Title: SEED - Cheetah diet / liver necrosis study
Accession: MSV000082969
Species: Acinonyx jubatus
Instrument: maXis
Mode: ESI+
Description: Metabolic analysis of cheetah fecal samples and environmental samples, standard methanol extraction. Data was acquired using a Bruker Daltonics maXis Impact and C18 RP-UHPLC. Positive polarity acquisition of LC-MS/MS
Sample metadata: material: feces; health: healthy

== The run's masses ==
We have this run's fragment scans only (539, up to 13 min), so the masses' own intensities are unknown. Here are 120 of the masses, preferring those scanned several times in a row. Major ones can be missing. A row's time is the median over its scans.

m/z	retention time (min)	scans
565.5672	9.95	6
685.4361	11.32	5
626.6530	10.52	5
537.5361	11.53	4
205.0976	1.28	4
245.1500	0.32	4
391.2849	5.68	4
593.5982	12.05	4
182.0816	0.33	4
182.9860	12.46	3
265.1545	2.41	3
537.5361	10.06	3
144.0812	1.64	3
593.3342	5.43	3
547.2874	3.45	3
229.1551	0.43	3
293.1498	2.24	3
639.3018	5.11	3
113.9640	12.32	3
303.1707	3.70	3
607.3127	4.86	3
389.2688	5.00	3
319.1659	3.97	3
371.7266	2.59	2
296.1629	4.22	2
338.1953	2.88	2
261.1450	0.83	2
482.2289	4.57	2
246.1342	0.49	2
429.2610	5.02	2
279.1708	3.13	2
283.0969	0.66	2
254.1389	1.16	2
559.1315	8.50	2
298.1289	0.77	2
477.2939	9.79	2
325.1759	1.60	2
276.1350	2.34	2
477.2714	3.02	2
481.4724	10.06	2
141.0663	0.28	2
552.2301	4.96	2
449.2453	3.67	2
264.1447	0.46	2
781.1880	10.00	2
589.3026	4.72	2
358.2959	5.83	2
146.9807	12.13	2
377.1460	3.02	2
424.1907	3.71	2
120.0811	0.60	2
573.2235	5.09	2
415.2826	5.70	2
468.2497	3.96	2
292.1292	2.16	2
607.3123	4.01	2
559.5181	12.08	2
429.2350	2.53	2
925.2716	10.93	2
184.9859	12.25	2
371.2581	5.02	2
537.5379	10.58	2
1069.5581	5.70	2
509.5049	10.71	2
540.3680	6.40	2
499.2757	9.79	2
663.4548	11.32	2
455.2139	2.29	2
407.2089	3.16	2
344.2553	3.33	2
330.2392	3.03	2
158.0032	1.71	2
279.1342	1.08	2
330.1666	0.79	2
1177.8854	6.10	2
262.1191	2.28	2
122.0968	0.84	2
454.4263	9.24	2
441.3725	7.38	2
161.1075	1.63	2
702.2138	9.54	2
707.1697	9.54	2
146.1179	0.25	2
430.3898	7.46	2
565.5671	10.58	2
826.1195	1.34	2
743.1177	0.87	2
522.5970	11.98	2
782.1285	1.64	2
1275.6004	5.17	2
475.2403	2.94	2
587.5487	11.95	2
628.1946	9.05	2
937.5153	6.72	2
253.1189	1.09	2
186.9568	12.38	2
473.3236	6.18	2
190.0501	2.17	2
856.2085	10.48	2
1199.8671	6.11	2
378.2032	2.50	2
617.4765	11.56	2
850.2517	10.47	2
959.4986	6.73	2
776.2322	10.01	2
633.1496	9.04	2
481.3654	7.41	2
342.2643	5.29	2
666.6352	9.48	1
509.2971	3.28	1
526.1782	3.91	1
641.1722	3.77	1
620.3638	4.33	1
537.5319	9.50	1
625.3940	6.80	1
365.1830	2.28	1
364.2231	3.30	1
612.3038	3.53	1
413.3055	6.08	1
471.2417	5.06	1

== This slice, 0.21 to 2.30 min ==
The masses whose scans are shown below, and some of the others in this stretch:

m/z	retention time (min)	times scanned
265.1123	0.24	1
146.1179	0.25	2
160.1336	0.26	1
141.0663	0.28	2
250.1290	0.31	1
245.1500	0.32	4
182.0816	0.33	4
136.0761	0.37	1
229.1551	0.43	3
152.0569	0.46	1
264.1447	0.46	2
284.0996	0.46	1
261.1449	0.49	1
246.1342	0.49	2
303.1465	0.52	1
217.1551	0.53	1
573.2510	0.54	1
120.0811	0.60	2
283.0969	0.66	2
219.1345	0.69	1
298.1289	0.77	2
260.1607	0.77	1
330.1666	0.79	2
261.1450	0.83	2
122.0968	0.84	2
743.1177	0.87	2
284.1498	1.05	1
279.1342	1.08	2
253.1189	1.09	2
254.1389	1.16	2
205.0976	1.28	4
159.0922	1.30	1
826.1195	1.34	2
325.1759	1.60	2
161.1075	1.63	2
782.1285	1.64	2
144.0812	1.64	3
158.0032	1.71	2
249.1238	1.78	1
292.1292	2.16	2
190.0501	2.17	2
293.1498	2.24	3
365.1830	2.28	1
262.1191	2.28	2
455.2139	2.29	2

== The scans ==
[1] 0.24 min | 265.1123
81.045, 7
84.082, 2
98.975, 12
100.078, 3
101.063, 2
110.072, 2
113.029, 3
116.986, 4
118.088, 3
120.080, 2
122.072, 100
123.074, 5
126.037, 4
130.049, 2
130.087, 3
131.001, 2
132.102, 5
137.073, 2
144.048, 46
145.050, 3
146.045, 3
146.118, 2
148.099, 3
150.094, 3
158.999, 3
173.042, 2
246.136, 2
Composition C12H17N4OS+; not identified further. Likely class: Diazines.
Peak assignments:
- 81.045: C4H5N2+
- 122.072: C6H8N3+
- 126.037: C6H8NS+
- 144.048: C6H10NOS+

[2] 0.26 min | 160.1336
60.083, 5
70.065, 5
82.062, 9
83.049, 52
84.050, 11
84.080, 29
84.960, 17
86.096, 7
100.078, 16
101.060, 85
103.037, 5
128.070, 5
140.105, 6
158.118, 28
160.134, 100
Composition C8H18NO2+; not identified further.
Peak assignments:
- 70.065: C4H8N+ loss of C4H10O2
- 83.049: C5H7O+
- 84.080: C5H10N+ loss of C3H8O2
- 86.096: C5H12N+ loss of C3H6O2
- 101.060: C5H9O2+ loss of C3H9N
- 160.134: C8H18NO2+ (precursor)

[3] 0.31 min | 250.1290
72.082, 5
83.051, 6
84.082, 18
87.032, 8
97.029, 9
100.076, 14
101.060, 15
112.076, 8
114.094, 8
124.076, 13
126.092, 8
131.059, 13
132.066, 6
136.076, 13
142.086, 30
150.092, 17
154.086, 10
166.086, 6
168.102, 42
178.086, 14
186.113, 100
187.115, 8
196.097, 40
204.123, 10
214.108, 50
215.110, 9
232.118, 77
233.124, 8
Likely formula C10H19NO6 ([M+H]+, ion C10H20NO6+). Likely class: Carboxylic acids and derivatives.
Peak assignments:
- 72.082: C4H10N+
- 84.082: C5H10N+
- 97.029: C5H5O2+
- 100.076: C5H10NO+
- 101.060: C5H9O2+
- 112.076: C6H10NO+
- 124.076: C7H10NO+
- 126.092: C7H12NO+
- 132.066: C5H10NO3+
- 136.076: C8H10NO+
- 142.086: C7H12NO2+
- 150.092: C9H12NO+
- 154.086: C8H12NO2+
- 166.086: C9H12NO2+
- 168.102: C9H14NO2+
- 178.086: C10H12NO2+
- 186.113: C9H16NO3+ loss of CH2O2 + H2O
- 196.097: C10H14NO3+ loss of 3 H2O
- 204.123: C9H18NO4+ loss of CH2O2
- 214.108: C10H16NO4+ loss of 2 H2O
- 232.118: C10H18NO5+ loss of H2O
Ranked candidates for C10H19NO6 [M+H]+:
- CC(C)C(NCC(=O)C(O)C(O)CO)C(=O)O: 0.10
- CC(C)C(NCC1(O)OCC(O)C1O)C(=O)O (in silico): 0.06
- CC(C)C(NC(C=O)C(O)C(O)CO)C(=O)O (in silico): 0.03
- something else: 0.81

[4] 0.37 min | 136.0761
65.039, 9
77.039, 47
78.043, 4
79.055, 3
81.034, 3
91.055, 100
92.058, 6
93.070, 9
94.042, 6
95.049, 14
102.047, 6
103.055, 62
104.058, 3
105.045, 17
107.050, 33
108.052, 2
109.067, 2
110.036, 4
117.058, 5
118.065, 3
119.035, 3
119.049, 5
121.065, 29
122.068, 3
Composition C8H10NO+; not identified further. Possibly formed in the source.
Peak assignments:
- 65.039: C5H5+ loss of C3H5NO
- 77.039: C6H5+ loss of C2H5NO
- 91.055: C7H7+ loss of CH3NO
- 93.070: C7H9+ loss of HNCO
- 95.049: C6H7O+ loss of C2H3N
- 107.050: C7H7O+ loss of CH3N
- 119.049: C8H7O+ loss of NH3

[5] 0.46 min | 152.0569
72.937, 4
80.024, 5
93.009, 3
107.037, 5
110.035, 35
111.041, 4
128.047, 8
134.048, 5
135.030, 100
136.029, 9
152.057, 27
Composition C5H6N5O+; not identified further. Likely class: Imidazopyrimidines.
Peak assignments:
- 80.024: C3H2N3+ loss of C2H4N2O
- 110.035: C4H4N3O+ loss of CH2N2
- 135.030: C5H3N4O+ loss of NH3
- 152.057: C5H6N5O+ (precursor)

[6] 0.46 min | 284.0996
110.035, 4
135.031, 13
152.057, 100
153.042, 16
Likely formula C10H13N5O5 ([M+H]+, ion C10H14N5O5+). Likely class: Purine nucleosides.
Peak assignments:
- 135.031: C5H3N4O+
- 152.057: C5H6N5O+
- 153.042: C7H7NO3+•
Ranked candidates for C10H13N5O5 [M+H]+:
- Guanosine, Nc1nc2c(ncn2C2OC(CO)C(O)C2O)c(=O)[nH]1: 0.43
- something else: 0.57

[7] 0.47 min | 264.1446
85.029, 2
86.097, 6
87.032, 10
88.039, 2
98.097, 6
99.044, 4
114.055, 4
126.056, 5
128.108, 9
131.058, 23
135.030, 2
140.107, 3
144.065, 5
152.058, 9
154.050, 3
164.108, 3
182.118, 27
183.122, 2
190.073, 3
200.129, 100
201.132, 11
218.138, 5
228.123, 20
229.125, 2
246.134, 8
Likely formula C11H21NO6 ([M+H]+, ion C11H22NO6+). Likely class: Carboxylic acids and derivatives.
Peak assignments:
- 86.097: C5H12N+
- 98.097: C6H12N+
- 126.056: C6H8NO2+
- 128.108: C7H14NO+
- 144.065: C6H10NO3+
- 182.118: C10H16NO2+
- 200.129: C10H18NO3+ loss of CH2O2 + H2O
- 218.138: C10H20NO4+ loss of CH2O2
- 228.123: C11H18NO4+ loss of 2 H2O
- 246.134: C11H20NO5+ loss of H2O
Ranked candidates for C11H21NO6 [M+H]+:
- CC(C)CC(NCC(=O)C(O)C(O)CO)C(=O)O: 0.19
- CC(C)CC(NCC1(O)OCC(O)C1O)C(=O)O (in silico): 0.16
- something else: 0.65

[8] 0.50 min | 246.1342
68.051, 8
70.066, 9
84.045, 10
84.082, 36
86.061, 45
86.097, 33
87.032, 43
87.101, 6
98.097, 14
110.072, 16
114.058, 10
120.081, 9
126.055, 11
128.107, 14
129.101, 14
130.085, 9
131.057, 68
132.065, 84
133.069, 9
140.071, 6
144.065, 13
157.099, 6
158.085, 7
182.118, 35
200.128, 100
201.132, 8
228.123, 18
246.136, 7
Appears at about the same time as scan 7, and the two masses fit one molecule, C11H21NO6, as [M+H]+ there and [M+H-H2O]+ here. That would make the ion C11H20NO5+.
Peak assignments:
- 84.045: C4H6NO+
- 84.082: C5H10N+
- 86.061: C4H8NO+
- 86.097: C5H12N+
- 98.097: C6H12N+
- 120.081: C8H10N+
- 126.055: C6H8NO2+
- 128.107: C7H14NO+
- 132.065: C5H10NO3+
- 140.071: C7H10NO2+
- 182.118: C10H16NO2+ loss of CH2O2 + H2O
- 200.128: C10H18NO3+ loss of CH2O2
- 246.136: C11H20NO5+ (precursor)

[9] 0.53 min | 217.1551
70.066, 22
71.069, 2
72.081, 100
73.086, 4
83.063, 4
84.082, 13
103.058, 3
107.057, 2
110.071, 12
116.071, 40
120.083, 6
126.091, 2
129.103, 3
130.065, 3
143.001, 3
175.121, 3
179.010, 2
Likely formula C10H20N2O3 ([M+H]+, ion C10H21N2O3+). Likely class: Carboxylic acids and derivatives.
Peak assignments:
- 70.066: C4H8N+
- 72.081: C4H10N+
- 84.082: C5H10N+
- 116.071: C5H10NO2+
Ranked candidates for C10H20N2O3 [M+H]+:
- Valylvaline, CC(C)C(N)C(=O)NC(C(=O)O)C(C)C: 0.16
- something else: 0.84

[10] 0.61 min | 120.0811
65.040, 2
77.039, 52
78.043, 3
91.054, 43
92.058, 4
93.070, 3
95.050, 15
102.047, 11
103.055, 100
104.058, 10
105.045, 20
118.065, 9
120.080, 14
Composition C8H10N+; not identified further.
Peak assignments:
- 77.039: C6H5+ loss of C2H5N
- 91.054: C7H7+ loss of CH3N
- 102.047: C8H6+•
- 103.055: C8H7+ loss of NH3
- 120.080: C8H10N+ (precursor)

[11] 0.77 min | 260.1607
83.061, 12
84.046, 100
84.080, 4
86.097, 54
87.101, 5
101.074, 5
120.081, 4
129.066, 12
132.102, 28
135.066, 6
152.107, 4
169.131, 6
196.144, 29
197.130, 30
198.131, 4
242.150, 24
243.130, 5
Likely formula C11H21N3O4 ([M+H]+, ion C11H22N3O4+). Likely class: Carboxylic acids and derivatives.
Peak assignments:
- 83.061: C4H7N2+
- 84.046: C4H6NO+
- 84.080: C5H10N+
- 86.097: C5H12N+
- 129.066: C5H9N2O2+
- 132.102: C6H14NO2+
- 135.066: C5H11O4+
- 196.144: C10H18N3O+ loss of CH2O2 + H2O
- 197.130: C10H17N2O2+ loss of CH5NO2
- 242.150: C11H20N3O3+ loss of H2O
Ranked candidates for C11H21N3O4 [M+H]+:
- Gln-Ile, CCC(C)C(NC(=O)C(N)CCC(N)=O)C(=O)O: 0.10
- Gln-Leu, CC(C)CC(NC(=O)C(N)CCC(N)=O)C(=O)O: 0.06
- something else: 0.84

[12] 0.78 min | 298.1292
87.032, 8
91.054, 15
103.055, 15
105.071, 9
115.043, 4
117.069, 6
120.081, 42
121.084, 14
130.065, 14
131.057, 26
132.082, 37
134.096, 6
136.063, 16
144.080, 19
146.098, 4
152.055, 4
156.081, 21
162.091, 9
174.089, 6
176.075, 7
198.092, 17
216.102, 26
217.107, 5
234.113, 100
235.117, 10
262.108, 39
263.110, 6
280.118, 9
Likely formula C14H19NO6 ([M+H]+, ion C14H20NO6+). Likely class: Carboxylic acids and derivatives.
Peak assignments:
- 91.054: C7H7+
- 103.055: C8H7+
- 105.071: C8H9+
- 117.069: C9H9+
- 120.081: C8H10N+
- 130.065: C9H8N+
- 132.082: C9H10N+
- 134.096: C9H12N+
- 144.080: C10H10N+
- 146.098: C10H12N+
- 152.055: C4H10NO5+
- 156.081: C11H10N+
- 162.091: C10H12NO+
- 198.092: C13H12NO+
- 216.102: C13H14NO2+
- 234.113: C13H16NO3+ loss of CH2O2 + H2O
- 262.108: C14H16NO4+ loss of 2 H2O
- 280.118: C14H18NO5+ loss of H2O
Ranked candidates for C14H19NO6 [M+H]+:
- O=C(O)C(Cc1ccccc1)NCC1(O)OCC(O)C1O: 0.28
- O=CC(NC(Cc1ccccc1)C(=O)O)C(O)C(O)CO (in silico): 0.05
- O=C(O)C(Cc1ccccc1)N=CC(O)C(O)C(O)CO (in silico): 0.03
- something else: 0.64

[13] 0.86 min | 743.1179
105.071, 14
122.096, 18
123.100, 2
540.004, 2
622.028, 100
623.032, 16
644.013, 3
Best formula C25H23FN8O18 as [M+H]+; not identified further.
Peak assignments:
- 122.096: C8H12N+
- 622.028: C20H12N7O17+

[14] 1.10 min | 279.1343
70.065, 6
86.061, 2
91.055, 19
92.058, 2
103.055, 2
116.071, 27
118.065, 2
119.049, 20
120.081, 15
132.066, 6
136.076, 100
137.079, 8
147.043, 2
Tentative: tyrosyl-proline (C14H18N2O4, [M+H]+), NC(Cc1ccc(O)cc1)C(=O)N1CCCC1C(=O)O, or a close isomer. Belongs to Organic acids and derivatives > Carboxylic acids and derivatives.
Peak assignments:
- 70.065: C4H8N+
- 91.055: C7H7+
- 116.071: C5H10NO2+
- 118.065: C8H8N+
- 119.049: C8H7O+
- 136.076: C8H10NO+

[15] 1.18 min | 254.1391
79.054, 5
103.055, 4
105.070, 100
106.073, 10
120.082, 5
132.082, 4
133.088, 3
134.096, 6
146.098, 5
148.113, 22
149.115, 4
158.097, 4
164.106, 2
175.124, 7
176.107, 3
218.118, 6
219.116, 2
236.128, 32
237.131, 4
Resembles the [M+H]+ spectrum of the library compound (OCC(O)C(O)C(O)CNCCc1ccccc1, m/z 256.1543); the precursor differs by -H2. Formula C13H19NO4, [M+H]+. Likely change: two fewer hydrogens (one more ring or double bond). The formula is firmer than the structure.
Peak assignments:
- 103.055: C8H7+
- 105.070: C8H9+
- 120.082: C8H10N+
- 132.082: C9H10N+
- 146.098: C10H12N+
- 148.113: C10H14N+
- 218.118: C13H16NO2+ loss of 2 H2O
- 236.128: C13H18NO3+ loss of H2O

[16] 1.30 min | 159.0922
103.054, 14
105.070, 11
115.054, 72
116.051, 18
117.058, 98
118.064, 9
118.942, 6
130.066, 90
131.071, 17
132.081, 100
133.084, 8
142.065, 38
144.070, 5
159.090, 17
Likely formula C10H10N2 ([M+H]+, ion C10H11N2+). Likely class: Indoles and derivatives.
Peak assignments:
- 103.054: C8H7+ loss of C2H4N2
- 105.070: C8H9+ loss of C2H2N2
- 115.054: C9H7+ loss of CH4N2
- 117.058: C8H7N+•
- 130.066: C9H8N+ loss of CH3N
- 132.081: C9H10N+ loss of HCN
- 142.065: C10H8N+ loss of NH3
Ranked candidates for C10H10N2 [M+H]+:
- 1,2,3,4-tetrahydropyrrolo[2,3-b]indole, c1ccc2c3c([nH]c2c1)NCC3: 0.39
- 3-(aziridin-2-yl)-1H-indole, c1ccc2c(C3CN3)c[nH]c2c1: 0.10
- 2-(1H-indol-3-yl)ethanimine, N=CCc1c[nH]c2ccccc12: 0.06
- something else: 0.45

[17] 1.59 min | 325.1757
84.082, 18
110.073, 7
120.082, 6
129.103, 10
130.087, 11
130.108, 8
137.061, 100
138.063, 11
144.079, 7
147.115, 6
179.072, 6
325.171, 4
Likely formula C16H24N2O5 ([M+H]+, ion C16H25N2O5+). Likely class: Carboxylic acids and derivatives.
Peak assignments:
- 84.082: C5H10N+
- 120.082: C8H10N+
- 129.103: C6H13N2O+
- 130.087: C6H12NO2+
- 137.061: C8H9O2+

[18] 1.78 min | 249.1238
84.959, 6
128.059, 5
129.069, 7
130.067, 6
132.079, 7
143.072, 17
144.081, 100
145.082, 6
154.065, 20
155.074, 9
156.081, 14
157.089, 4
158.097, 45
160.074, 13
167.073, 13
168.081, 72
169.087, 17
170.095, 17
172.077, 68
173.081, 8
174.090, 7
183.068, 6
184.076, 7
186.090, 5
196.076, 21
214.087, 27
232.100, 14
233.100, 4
Likely formula C13H16N2O3 ([M+H]+, ion C13H17N2O3+).
Peak assignments:
- 129.069: C10H9+
- 144.081: C10H10N+
- 154.065: C11H8N+
- 156.081: C11H10N+ loss of C2H7NO3
- 158.097: C11H12N+ loss of C2H5NO3
- 167.073: C12H9N+•
- 168.081: C12H10N+
- 172.077: C11H10NO+ loss of C2H7NO2
- 184.076: C12H10NO+
- 196.076: C13H10NO+ loss of 2 H2O + NH3
- 214.087: C13H12NO2+ loss of H2O + NH3
Ranked candidates for C13H16N2O3 [M+H]+:
- 2-amino-3-[2-(2-hydroxyethyl)-1H-indol-3-yl]propanoic acid, NC(Cc1c(CCO)[nH]c2ccccc12)C(=O)O: 0.26
- NC(CC12COCC1Nc1ccccc12)C(=O)O: 0.06
- NC(CC12CCOC1Nc1ccccc12)C(=O)O: 0.04
- NC(CC12OCCC1Nc1ccccc12)C(=O)O: 0.04
- something else: 0.60

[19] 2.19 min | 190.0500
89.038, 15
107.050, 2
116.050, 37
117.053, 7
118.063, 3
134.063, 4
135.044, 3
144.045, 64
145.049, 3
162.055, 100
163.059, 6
Level 2: Kynurenic acid | C10H7NO3 | [M+H]+ | O=C(O)c1cc(O)c2ccccc2n1 The spectrum does not separate it from 1-oxo-1,2-dihydroisoquinoline-3-carboxylic acid (O=C(O)c1cc2ccccc2c(=O)[nH]1). Class: Organoheterocyclic compounds > Quinolines and derivatives.
Peak assignments:
- 89.038: C7H5+
- 116.050: C8H6N+ loss of C2H2O3
- 144.045: C9H6NO+ loss of CH2O2
- 162.055: C9H8NO2+ loss of CO

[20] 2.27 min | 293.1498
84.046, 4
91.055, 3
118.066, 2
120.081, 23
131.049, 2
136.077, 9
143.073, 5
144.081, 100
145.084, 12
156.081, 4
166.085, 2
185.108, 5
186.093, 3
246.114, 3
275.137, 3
Best ion formula, uncertain: C15H21N2O4+.
Peak assignments:
- 120.081: C8H10N+
- 136.077: C8H10NO+
- 144.081: C10H10N+
- 185.108: C12H13N2+
Ranked candidates for C15H20N2O4 [M+H]+:
- NCCc1cn(C2OC(CO)C(O)C2O)c2ccccc12 (in silico): 0.15
- something else: 0.85

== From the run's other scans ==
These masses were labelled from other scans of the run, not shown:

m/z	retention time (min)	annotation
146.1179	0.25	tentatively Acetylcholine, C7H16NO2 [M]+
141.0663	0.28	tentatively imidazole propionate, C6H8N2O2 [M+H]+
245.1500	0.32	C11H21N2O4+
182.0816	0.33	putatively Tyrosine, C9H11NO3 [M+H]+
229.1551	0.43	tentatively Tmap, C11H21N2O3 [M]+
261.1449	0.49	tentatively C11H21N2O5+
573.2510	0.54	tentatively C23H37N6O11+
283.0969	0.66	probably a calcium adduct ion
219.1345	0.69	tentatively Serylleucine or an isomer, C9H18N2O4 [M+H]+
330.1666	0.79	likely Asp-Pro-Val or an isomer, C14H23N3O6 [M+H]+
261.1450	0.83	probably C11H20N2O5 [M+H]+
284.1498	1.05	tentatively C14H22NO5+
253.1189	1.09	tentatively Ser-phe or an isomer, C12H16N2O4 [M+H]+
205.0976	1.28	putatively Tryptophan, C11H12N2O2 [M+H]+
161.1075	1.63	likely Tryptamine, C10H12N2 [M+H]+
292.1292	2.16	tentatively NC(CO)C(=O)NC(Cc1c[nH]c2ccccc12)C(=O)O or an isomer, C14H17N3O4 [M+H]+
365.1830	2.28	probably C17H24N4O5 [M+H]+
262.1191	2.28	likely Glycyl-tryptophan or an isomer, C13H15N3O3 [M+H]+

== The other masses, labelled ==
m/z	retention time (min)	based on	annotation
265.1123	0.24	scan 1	C12H17N4OS+
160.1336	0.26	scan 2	C8H18NO2+
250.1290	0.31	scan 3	probably C10H19NO6 [M+H]+
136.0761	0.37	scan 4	C8H10NO+
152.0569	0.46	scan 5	C5H6N5O+
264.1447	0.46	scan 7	probably C11H21NO6 [M+H]+
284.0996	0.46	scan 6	probably C10H13N5O5 [M+H]+
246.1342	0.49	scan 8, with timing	probably [M+H-H2O]+ of the molecule that gives 264.1447 (C11H21NO6)
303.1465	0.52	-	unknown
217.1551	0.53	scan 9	probably C10H20N2O3 [M+H]+
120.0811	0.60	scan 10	C8H10N+
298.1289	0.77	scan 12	probably C14H19NO6 [M+H]+
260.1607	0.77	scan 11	probably C11H21N3O4 [M+H]+
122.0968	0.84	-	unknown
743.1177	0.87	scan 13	probably C25H23FN8O18 [M+H]+
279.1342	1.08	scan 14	tentatively tyrosyl-proline or an isomer, C14H18N2O4 [M+H]+
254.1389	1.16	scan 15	probably C13H19NO4 [M+H]+
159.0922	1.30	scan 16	probably C10H10N2 [M+H]+
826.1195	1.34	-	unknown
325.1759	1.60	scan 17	probably C16H24N2O5 [M+H]+
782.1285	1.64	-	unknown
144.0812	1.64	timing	probably [M+H-NH3]+ of the molecule that gives 161.1075 (likely Tryptamine)
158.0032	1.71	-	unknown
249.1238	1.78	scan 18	probably C13H16N2O3 [M+H]+
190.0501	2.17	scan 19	putatively Kynurenic acid or an isomer, C10H7NO3 [M+H]+
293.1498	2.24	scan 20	tentatively C15H21N2O4+
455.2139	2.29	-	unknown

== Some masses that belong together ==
- At 0.46 min, 2 masses probably come from one molecule, C11H21NO6: 264.1447 [M+H]+ and 246.1342 [M+H-H2O]+.
- At 1.63 min, 2 masses probably come from one molecule, likely Tryptamine (C10H12N2): 161.1075 [M+H]+ and 144.0812 [M+H-NH3]+.